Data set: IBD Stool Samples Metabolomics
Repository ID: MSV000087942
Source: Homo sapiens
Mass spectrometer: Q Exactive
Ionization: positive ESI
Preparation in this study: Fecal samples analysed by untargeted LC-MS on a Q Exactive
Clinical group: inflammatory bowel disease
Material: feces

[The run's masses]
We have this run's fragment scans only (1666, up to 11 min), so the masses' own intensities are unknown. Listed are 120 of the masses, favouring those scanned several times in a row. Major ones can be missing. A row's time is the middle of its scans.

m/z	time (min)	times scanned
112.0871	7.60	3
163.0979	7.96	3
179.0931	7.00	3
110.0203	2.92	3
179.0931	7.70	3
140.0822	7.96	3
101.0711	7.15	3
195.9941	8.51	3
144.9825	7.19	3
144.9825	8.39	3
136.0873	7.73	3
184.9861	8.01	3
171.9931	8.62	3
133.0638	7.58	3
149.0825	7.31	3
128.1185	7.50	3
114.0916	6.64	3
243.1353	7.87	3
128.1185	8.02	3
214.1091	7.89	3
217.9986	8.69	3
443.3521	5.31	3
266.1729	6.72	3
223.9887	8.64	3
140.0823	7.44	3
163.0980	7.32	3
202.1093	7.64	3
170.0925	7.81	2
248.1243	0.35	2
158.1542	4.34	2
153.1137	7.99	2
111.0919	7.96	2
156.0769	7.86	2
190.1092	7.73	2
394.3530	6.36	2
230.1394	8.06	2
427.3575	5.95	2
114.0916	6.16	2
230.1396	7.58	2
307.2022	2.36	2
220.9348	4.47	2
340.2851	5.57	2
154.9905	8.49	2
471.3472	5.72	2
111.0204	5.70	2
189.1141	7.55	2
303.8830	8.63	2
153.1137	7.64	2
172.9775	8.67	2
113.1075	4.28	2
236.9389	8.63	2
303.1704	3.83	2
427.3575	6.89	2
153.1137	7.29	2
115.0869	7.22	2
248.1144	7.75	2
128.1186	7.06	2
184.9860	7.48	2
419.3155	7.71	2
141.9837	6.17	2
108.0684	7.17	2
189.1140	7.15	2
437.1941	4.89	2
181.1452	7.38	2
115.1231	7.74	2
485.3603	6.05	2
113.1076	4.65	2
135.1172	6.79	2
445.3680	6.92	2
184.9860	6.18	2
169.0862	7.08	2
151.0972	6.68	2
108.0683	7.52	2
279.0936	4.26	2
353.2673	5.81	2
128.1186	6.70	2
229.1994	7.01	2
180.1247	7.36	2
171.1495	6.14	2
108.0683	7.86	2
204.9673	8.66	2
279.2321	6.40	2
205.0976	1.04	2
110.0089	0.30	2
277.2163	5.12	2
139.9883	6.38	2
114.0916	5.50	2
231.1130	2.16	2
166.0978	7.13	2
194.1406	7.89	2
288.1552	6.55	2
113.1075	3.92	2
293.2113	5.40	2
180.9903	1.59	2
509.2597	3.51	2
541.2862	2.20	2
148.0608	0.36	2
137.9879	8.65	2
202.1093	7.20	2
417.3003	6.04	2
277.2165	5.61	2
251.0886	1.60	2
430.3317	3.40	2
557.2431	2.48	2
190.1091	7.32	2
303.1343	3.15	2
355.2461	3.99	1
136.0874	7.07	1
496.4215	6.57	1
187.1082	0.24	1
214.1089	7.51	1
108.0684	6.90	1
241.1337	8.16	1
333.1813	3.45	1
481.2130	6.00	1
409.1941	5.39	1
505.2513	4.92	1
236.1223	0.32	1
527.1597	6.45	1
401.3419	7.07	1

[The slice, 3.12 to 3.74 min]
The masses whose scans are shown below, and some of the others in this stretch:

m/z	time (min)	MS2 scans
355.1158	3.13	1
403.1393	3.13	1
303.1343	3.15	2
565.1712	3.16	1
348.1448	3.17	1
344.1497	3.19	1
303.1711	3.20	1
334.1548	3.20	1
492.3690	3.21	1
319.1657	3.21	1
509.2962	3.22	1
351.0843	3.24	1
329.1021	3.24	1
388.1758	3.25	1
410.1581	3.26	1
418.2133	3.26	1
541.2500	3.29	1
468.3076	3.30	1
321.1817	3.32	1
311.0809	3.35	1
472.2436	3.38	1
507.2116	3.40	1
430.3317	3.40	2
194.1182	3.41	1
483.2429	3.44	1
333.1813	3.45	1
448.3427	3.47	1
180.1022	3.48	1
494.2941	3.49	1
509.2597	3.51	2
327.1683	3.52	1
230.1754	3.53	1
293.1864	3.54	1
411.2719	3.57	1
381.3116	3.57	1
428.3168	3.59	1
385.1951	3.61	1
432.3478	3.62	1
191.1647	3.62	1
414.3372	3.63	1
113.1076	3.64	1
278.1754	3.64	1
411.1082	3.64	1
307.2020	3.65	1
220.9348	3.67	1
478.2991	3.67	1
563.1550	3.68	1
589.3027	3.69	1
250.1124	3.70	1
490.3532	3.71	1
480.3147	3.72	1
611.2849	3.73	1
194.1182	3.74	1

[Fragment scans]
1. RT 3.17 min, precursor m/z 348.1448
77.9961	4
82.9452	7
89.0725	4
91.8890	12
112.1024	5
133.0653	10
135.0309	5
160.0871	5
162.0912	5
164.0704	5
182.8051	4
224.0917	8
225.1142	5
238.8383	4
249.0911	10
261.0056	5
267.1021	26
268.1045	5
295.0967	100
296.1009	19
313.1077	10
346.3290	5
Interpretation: Likely formula C18H18O6 ([M+NH4]+, ion C18H22NO6+). Estimated probability 0.93.
Annotated peaks: 133.0653 = C9H9O+; 162.0912 = C10H12NO+; 164.0704 = C9H10NO2+; 224.0917 = C11H14NO4+; 249.0911 = C17H13O2+; 267.1021 = C17H15O3+; 295.0967 = C18H15O4+; 313.1077 = C18H17O5+

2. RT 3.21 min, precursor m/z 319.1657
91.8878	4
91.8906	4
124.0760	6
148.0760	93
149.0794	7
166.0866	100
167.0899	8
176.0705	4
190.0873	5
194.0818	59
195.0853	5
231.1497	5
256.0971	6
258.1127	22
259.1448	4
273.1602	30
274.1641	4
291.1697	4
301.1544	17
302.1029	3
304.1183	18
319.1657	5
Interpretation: Likely formula C17H22N2O4 ([M+H]+, ion C17H23N2O4+). Estimated probability 0.89.
Annotated peaks: 124.0760 = C7H10NO+; 148.0760 = C9H10NO+; 166.0866 = C9H12NO2+; 190.0873 = C11H12NO2+; 194.0818 = C10H12NO3+; 231.1497 = C14H19N2O+; 256.0971 = C15H14NO3+; 258.1127 = C15H16NO3+; 273.1602 = C16H21N2O2+; 301.1544 = C17H21N2O3+; 319.1657 = precursor

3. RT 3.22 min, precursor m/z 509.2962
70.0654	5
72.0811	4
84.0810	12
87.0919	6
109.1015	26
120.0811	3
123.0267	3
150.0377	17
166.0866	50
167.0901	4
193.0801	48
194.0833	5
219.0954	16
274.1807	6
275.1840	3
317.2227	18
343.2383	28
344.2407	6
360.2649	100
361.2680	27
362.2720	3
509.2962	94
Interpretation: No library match. Formula: undetermined. Small ions: 166.0866 C9H12NO2+, 109.1015 C8H13+, 87.0919 C4H11N2+, 84.0810 C5H10N+, 70.0654 C4H8N+.

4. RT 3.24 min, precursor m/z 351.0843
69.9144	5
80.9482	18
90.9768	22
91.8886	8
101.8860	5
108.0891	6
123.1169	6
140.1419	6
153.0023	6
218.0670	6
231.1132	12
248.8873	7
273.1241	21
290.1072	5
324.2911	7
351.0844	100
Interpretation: The ion is C18H16NaO6+. Another ion of the same compound would help confirm this.

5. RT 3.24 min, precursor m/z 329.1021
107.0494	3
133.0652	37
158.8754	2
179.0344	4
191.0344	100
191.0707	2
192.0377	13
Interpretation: Likely formula C18H16O6 ([M+H]+, ion C18H17O6+). Estimated probability 0.95.
Annotated peaks: 133.0652 = C9H9O+; 179.0344 = C9H7O4+; 191.0344 = C10H7O4+

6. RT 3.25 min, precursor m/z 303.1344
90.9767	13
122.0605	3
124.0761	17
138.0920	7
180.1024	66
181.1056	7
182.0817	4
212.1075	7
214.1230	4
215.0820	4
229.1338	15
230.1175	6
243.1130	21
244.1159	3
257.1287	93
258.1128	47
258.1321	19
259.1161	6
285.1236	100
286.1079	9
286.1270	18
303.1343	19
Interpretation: The ion is C16H19N2O4+. Estimated probability 0.99.
Annotated peaks: 124.0761 = C7H10NO+; 138.0920 = C8H12NO+; 180.1024 = C10H14NO2+; 212.1075 = C14H14NO+; 214.1230 = C14H16NO+; 215.0820 = C12H11N2O2+; 229.1338 = C14H17N2O+; 230.1175 = C14H16NO2+; 243.1130 = C14H15N2O2+; 257.1287 = C15H17N2O2+; 258.1128 = C15H16NO3+; 285.1236 = C16H17N2O3+; 286.1079 = C16H16NO4+; 303.1343 = precursor

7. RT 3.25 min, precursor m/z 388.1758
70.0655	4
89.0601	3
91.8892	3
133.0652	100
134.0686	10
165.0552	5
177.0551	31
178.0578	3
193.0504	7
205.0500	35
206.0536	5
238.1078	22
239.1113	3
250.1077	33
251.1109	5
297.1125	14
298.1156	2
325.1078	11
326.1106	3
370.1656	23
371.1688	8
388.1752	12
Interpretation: Ion formula probably C21H26NO6+. Estimated probability 0.79.
Annotated peaks: 70.0655 = C4H8N+; 133.0652 = C9H9O+; 165.0552 = C9H9O3+; 177.0551 = C10H9O3+; 193.0504 = C10H9O4+; 205.0500 = C11H9O4+; 238.1078 = C12H16NO4+; 250.1077 = C13H16NO4+; 297.1125 = C18H17O4+; 325.1078 = C19H17O5+; 370.1656 = C21H24NO5+; 388.1752 = precursor

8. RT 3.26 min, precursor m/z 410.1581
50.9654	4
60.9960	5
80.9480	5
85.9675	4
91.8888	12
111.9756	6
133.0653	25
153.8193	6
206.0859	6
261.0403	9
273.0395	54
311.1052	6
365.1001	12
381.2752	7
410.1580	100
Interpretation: Ion formula probably C21H25NNaO6+. Another ion of the same compound would help confirm this. Estimated probability 0.78.
Annotated peaks: 133.0653 = C9H9O+; 261.0403 = C13H9O6+; 273.0395 = C14H9O6+; 365.1001 = C19H18NaO6+; 410.1580 = precursor

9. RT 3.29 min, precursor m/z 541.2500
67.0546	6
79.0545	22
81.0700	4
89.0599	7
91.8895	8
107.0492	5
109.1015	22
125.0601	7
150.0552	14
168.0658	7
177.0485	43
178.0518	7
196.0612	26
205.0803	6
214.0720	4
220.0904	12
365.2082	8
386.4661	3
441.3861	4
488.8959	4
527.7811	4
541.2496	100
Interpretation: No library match. Formula: undetermined. Small ions: 168.0658 C8H10NO3+, 125.0601 C7H9O2+, 109.1015 C8H13+, 107.0492 C7H7O+, 89.0599 C4H9O2+, 81.0700 C6H9+, 79.0545 C6H7+, 67.0546 C5H7+. Possible markers: 89.0599 (polyethylene glycol unit).

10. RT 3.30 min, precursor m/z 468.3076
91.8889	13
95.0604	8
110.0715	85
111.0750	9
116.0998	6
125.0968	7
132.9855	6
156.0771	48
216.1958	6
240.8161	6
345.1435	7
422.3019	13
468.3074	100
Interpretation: Likely formula C24H41N3O6 ([M+H]+, ion C24H42N3O6+). Estimated probability 0.92.
Annotated peaks: 95.0604 = C5H7N2+; 110.0715 = C5H8N3+; 125.0968 = C8H13O+; 156.0771 = C6H10N3O2+; 216.1958 = C12H26NO2+; 422.3019 = C23H40N3O4+; 468.3074 = precursor

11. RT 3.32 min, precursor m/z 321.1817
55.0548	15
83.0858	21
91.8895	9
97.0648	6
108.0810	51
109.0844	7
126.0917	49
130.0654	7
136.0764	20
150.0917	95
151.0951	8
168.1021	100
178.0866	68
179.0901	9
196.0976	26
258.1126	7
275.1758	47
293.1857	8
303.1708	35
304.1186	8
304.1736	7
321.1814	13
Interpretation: Likely formula C17H24N2O4 ([M+H]+, ion C17H25N2O4+). Estimated probability 0.91.
Annotated peaks: 55.0548 = C4H7+; 83.0858 = C6H11+; 97.0648 = C6H9O+; 108.0810 = C7H10N+; 126.0917 = C7H12NO+; 130.0654 = C9H8N+; 136.0764 = C8H10NO+; 150.0917 = C9H12NO+; 168.1021 = C9H14NO2+; 178.0866 = C10H12NO2+; 196.0976 = C10H14NO3+; 258.1126 = C15H16NO3+; 275.1758 = C16H23N2O2+; 293.1857 = C16H25N2O3+; 303.1708 = C17H23N2O3+; 321.1814 = precursor

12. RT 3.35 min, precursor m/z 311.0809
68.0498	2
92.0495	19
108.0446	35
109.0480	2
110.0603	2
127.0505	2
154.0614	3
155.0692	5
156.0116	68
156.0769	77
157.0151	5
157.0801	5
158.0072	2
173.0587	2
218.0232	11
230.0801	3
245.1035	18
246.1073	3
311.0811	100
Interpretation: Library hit: Sulfadimethoxine; C12H14N4O4S; [M+H]+; COc1cc(NS(=O)(=O)c2ccc(N)cc2)nc(OC)n1. The spectrum does not separate it from Sulfadoxine (COc1ncnc(NS(=O)(=O)c2ccc(N)cc2)c1OC).
Annotated peaks: 92.0495 = C6H6N+; 108.0446 = C6H6NO+; 110.0603 = C6H8NO+; 127.0505 = C5H7N2O2+; 154.0614 = C6H8N3O2+; 156.0116 = C6H6NO2S+; 156.0769 = C6H10N3O2+; 218.0232 = C6H8N3O4S+; 245.1035 = C12H13N4O2+; 311.0811 = precursor

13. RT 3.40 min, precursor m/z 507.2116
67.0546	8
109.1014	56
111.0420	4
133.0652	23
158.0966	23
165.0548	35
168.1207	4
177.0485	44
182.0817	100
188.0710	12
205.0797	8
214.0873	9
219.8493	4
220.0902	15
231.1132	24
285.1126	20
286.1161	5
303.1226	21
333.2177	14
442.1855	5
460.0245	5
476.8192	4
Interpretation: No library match. Formula: undetermined. Small ions: 158.0966 C11H12N+, 109.1014 C8H13+, 67.0546 C5H7+.

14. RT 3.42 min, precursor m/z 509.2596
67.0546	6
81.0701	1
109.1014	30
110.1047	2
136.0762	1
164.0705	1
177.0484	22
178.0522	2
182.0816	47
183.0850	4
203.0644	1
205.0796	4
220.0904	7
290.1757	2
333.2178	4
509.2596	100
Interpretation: [M+H]+ of C28H36N4O3S; a weak lead is O=C1C2C3CC(O)C(C3)C2C(=O)N1CC1CCCCC1CN1CCN(c2nsc3ccccc23)CC1 or something close to it. Estimated probability 0.52.
Annotated peaks: 67.0546 = C5H7+; 109.1014 = C8H13+; 177.0484 = C9H9N2S+; 182.0816 = C9H12NO3+; 205.0796 = C11H13N2S+; 220.0904 = C11H14N3S+; 333.2178 = C19H29N2O3+; 509.2596 = precursor

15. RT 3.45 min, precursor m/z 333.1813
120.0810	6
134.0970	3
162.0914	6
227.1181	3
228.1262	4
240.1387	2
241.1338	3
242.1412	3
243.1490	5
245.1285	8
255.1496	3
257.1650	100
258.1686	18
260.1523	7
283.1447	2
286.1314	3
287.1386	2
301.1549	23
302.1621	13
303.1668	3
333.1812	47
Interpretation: Likely formula C18H24N2O4 ([M+H]+, ion C18H25N2O4+). Estimated probability 0.98.
Annotated peaks: 120.0810 = C8H10N+; 162.0914 = C10H12NO+; 243.1490 = C15H19N2O+; 245.1285 = C14H17N2O2+; 257.1650 = C16H21N2O+; 301.1549 = C17H21N2O3+; 333.1812 = precursor

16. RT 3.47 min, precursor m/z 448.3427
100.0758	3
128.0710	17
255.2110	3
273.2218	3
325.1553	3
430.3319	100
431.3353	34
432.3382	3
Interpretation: The ion is C27H46NO4+. Estimated probability 1.00.
Annotated peaks: 128.0710 = C6H10NO2+; 430.3319 = C27H44NO3+

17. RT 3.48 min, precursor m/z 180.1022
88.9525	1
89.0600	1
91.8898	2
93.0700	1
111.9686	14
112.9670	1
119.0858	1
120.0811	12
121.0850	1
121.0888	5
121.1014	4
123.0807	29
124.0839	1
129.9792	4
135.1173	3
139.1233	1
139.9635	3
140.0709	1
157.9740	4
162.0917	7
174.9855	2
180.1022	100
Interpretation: The ion is C10H14NO2+. Estimated probability 1.00.
Annotated peaks: 93.0700 = C7H9+; 119.0858 = C9H11+; 120.0811 = C8H10N+; 121.0888 = C8H11N+•; 121.1014 = C9H13+; 123.0807 = C8H11O+; 162.0917 = C10H12NO+; 180.1022 = precursor

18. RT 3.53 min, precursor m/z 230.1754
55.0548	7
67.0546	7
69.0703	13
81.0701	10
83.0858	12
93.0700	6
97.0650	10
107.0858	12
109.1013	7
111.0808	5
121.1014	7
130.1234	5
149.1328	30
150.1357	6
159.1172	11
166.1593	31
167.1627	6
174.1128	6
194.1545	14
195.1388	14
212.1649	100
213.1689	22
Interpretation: Likely formula C12H23NO3 ([M+H]+, ion C12H24NO3+). Estimated probability 0.95.
Chance of each structure for C12H23NO3 [M+H]+: 12-amino-12-oxododecanoic acid, NC(=O)CCCCCCCCCCC(=O)O (in silico) (21%); other (79%)
Annotated peaks: 55.0548 = C4H7+; 67.0546 = C5H7+; 69.0703 = C5H9+; 81.0701 = C6H9+; 83.0858 = C6H11+; 93.0700 = C7H9+; 97.0650 = C6H9O+; 107.0858 = C8H11+; 109.1013 = C8H13+; 111.0808 = C7H11O+; 121.1014 = C9H13+; 130.1234 = C7H16NO+; 149.1328 = C11H17+; 159.1172 = C12H15+; 166.1593 = C11H20N+; 174.1128 = C8H16NO3+; 194.1545 = C12H20NO+; 195.1388 = C12H19O2+; 212.1649 = C12H22NO2+

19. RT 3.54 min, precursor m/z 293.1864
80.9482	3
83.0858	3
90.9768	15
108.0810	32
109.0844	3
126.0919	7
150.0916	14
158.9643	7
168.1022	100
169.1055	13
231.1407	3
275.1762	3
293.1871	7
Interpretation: The ion is C16H25N2O3+. Estimated probability 0.98.
Annotated peaks: 108.0810 = C7H10N+; 126.0919 = C7H12NO+; 150.0916 = C9H12NO+; 168.1022 = C9H14NO2+; 293.1871 = precursor

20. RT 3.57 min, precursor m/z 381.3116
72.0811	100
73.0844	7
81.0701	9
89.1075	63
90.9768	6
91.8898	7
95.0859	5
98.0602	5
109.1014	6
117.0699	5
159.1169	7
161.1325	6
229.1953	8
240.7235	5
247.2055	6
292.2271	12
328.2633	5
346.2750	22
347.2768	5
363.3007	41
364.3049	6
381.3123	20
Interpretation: Likely formula C22H40N2O3 ([M+H]+, ion C22H41N2O3+). Estimated probability 0.79.
Chance of each structure for C22H40N2O3 [M+H]+: CCCCCC(O)C=CC1CCC(=O)C1CCCCC(=O)NCCCCN (in silico) (11%); other (89%)
Annotated peaks: 72.0811 = C4H10N+; 81.0701 = C6H9+; 89.1075 = C4H13N2+; 95.0859 = C7H11+; 98.0602 = C5H8NO+; 109.1014 = C8H13+; 117.0699 = C9H9+; 159.1169 = C12H15+; 161.1325 = C12H17+; 247.2055 = C17H27O+; 292.2271 = C18H30NO2+; 328.2633 = C22H34NO+; 346.2750 = C22H36NO2+; 363.3007 = C22H39N2O2+; 381.3123 = precursor

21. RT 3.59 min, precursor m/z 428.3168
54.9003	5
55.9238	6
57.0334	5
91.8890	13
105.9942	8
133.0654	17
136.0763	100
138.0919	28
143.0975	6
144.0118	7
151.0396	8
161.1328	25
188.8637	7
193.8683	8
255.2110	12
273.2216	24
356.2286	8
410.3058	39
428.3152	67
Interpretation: Likely formula C27H41NO3 ([M+H]+, ion C27H42NO3+). Estimated probability 0.89.
Chance of each structure for C27H41NO3 [M+H]+: Cc1cnc(C(C)C2C(O)CC3C4CCC5CC(O)CCC5(C)C4CCC32C)c(O)c1 (in silico) (17%); other (83%)
Annotated peaks: 57.0334 = C3H5O+; 133.0654 = C9H9O+; 136.0763 = C8H10NO+; 138.0919 = C8H12NO+; 151.0396 = C8H7O3+; 161.1328 = C12H17+; 255.2110 = C19H27+; 273.2216 = C19H29O+; 410.3058 = C27H40NO2+; 428.3152 = precursor

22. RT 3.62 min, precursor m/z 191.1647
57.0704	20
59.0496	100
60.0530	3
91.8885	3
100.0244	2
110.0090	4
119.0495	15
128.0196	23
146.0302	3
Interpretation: Likely formula C10H22O3 ([M+H]+, ion C10H23O3+). Estimated probability 0.91. Likely class: Organooxygen compounds.
Chance of each structure for C10H22O3 [M+H]+: 1-(1-butoxypropan-2-yloxy)propan-2-ol, CCCCOCC(C)OCC(C)O (27%); 2-(2-butoxypropoxy)propan-1-ol, CCCCOC(C)COC(C)CO (5%); 3-(3-butoxypropoxy)propan-1-ol, CCCCOCCCOCCCO (in silico) (3%); 1-(2-butoxypropoxy)propan-2-ol, CCCCOC(C)COCC(C)O (3%); other (62%)
Annotated peaks: 57.0704 = C4H9+; 59.0496 = C3H7O+

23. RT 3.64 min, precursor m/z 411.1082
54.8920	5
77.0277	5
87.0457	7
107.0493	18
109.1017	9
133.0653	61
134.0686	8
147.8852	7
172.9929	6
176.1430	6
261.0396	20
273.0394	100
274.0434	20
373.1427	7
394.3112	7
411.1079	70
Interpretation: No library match. Ranked ion formulas (unconfirmed): C19H19F3N2O3P+, score 0.25. Small ions: 109.1017 C8H13+, 107.0493 C7H7O+.

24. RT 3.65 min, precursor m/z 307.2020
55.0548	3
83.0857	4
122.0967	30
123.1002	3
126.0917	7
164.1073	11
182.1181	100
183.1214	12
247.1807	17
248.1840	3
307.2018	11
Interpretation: Ion formula probably C17H27N2O3+. Estimated probability 0.51.
Annotated peaks: 122.0967 = C8H12N+; 126.0917 = C7H12NO+; 164.1073 = C10H14NO+; 182.1181 = C10H16NO2+; 247.1807 = C15H23N2O+; 307.2018 = precursor

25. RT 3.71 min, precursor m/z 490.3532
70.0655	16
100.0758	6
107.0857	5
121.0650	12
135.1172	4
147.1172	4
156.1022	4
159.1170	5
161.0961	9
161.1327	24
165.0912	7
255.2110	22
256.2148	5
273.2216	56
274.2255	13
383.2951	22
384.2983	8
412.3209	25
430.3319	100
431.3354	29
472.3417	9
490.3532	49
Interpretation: The ion is C29H48NO5+. Estimated probability 1.00.
Annotated peaks: 70.0655 = C4H8N+; 100.0758 = C5H10NO+; 107.0857 = C8H11+; 121.0650 = C8H9O+; 135.1172 = C10H15+; 147.1172 = C11H15+; 156.1022 = C8H14NO2+; 159.1170 = C12H15+; 161.0961 = C11H13O+; 161.1327 = C12H17+; 165.0912 = C10H13O2+; 255.2110 = C19H27+; 273.2216 = C19H29O+; 383.2951 = C26H39O2+; 412.3209 = C27H42NO2+; 430.3319 = C27H44NO3+; 490.3532 = precursor

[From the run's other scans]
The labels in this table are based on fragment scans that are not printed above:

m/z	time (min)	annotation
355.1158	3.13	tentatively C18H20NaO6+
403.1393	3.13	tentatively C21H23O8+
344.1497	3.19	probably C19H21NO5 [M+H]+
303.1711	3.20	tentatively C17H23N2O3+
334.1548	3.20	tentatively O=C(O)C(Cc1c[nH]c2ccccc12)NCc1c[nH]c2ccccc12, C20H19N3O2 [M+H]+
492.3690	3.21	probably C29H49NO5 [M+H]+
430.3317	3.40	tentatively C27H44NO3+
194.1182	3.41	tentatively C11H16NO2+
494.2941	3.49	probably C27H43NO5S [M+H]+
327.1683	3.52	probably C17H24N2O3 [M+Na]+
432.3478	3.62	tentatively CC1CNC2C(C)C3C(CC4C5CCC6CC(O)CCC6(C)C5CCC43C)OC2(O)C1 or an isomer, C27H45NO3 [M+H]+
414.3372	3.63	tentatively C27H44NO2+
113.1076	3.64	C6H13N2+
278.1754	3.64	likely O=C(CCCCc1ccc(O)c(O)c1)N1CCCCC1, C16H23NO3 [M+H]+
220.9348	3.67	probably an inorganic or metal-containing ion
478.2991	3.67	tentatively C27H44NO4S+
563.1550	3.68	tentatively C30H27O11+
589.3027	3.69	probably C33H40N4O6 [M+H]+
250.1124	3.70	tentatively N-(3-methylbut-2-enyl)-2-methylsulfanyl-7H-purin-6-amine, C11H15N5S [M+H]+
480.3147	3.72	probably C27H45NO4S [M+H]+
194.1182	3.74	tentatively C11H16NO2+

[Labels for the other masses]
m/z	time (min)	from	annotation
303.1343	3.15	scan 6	C16H19N2O4+
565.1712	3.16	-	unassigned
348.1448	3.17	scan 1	probably C18H18O6 [M+NH4]+
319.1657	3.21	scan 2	probably C17H22N2O4 [M+H]+
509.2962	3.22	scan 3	unassigned
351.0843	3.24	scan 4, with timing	probably [M+Na]+ of the molecule that gives 329.1021 (C18H16O6)
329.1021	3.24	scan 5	probably C18H16O6 [M+H]+
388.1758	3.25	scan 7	tentatively C21H26NO6+
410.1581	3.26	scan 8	tentatively C21H25NNaO6+
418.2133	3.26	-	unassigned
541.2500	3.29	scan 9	unassigned
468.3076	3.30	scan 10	probably C24H41N3O6 [M+H]+
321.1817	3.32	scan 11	probably C17H24N2O4 [M+H]+
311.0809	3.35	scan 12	putatively Sulfadimethoxine or an isomer, C12H14N4O4S [M+H]+, often an added standard
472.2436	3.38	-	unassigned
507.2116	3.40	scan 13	unassigned
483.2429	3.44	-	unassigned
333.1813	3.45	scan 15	probably C18H24N2O4 [M+H]+
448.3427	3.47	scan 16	C27H46NO4+
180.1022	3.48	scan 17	C10H14NO2+
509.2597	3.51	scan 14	tentatively O=C1C2C3CC(O)C(C3)C2C(=O)N1CC1CCCCC1CN1CCN(c2nsc3ccccc23)CC1 or an isomer, C28H36N4O3S [M+H]+
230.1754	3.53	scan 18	probably C12H23NO3 [M+H]+
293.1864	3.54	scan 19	C16H25N2O3+
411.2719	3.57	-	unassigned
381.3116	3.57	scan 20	probably C22H40N2O3 [M+H]+
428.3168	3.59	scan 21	probably C27H41NO3 [M+H]+
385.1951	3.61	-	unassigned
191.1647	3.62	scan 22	probably C10H22O3 [M+H]+
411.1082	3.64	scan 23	unassigned
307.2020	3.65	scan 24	tentatively C17H27N2O3+
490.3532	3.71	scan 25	C29H48NO5+
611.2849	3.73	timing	probably [M+Na]+ of the molecule that gives 589.3027 (C33H40N4O6)

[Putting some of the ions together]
- At 3.24 min, 2 masses probably come from one molecule, C18H16O6: 329.1021 [M+H]+ and 351.0843 [M+Na]+.
- At 3.69 min, 2 masses probably come from one molecule, C33H40N4O6: 589.3027 [M+H]+ and 611.2849 [M+Na]+.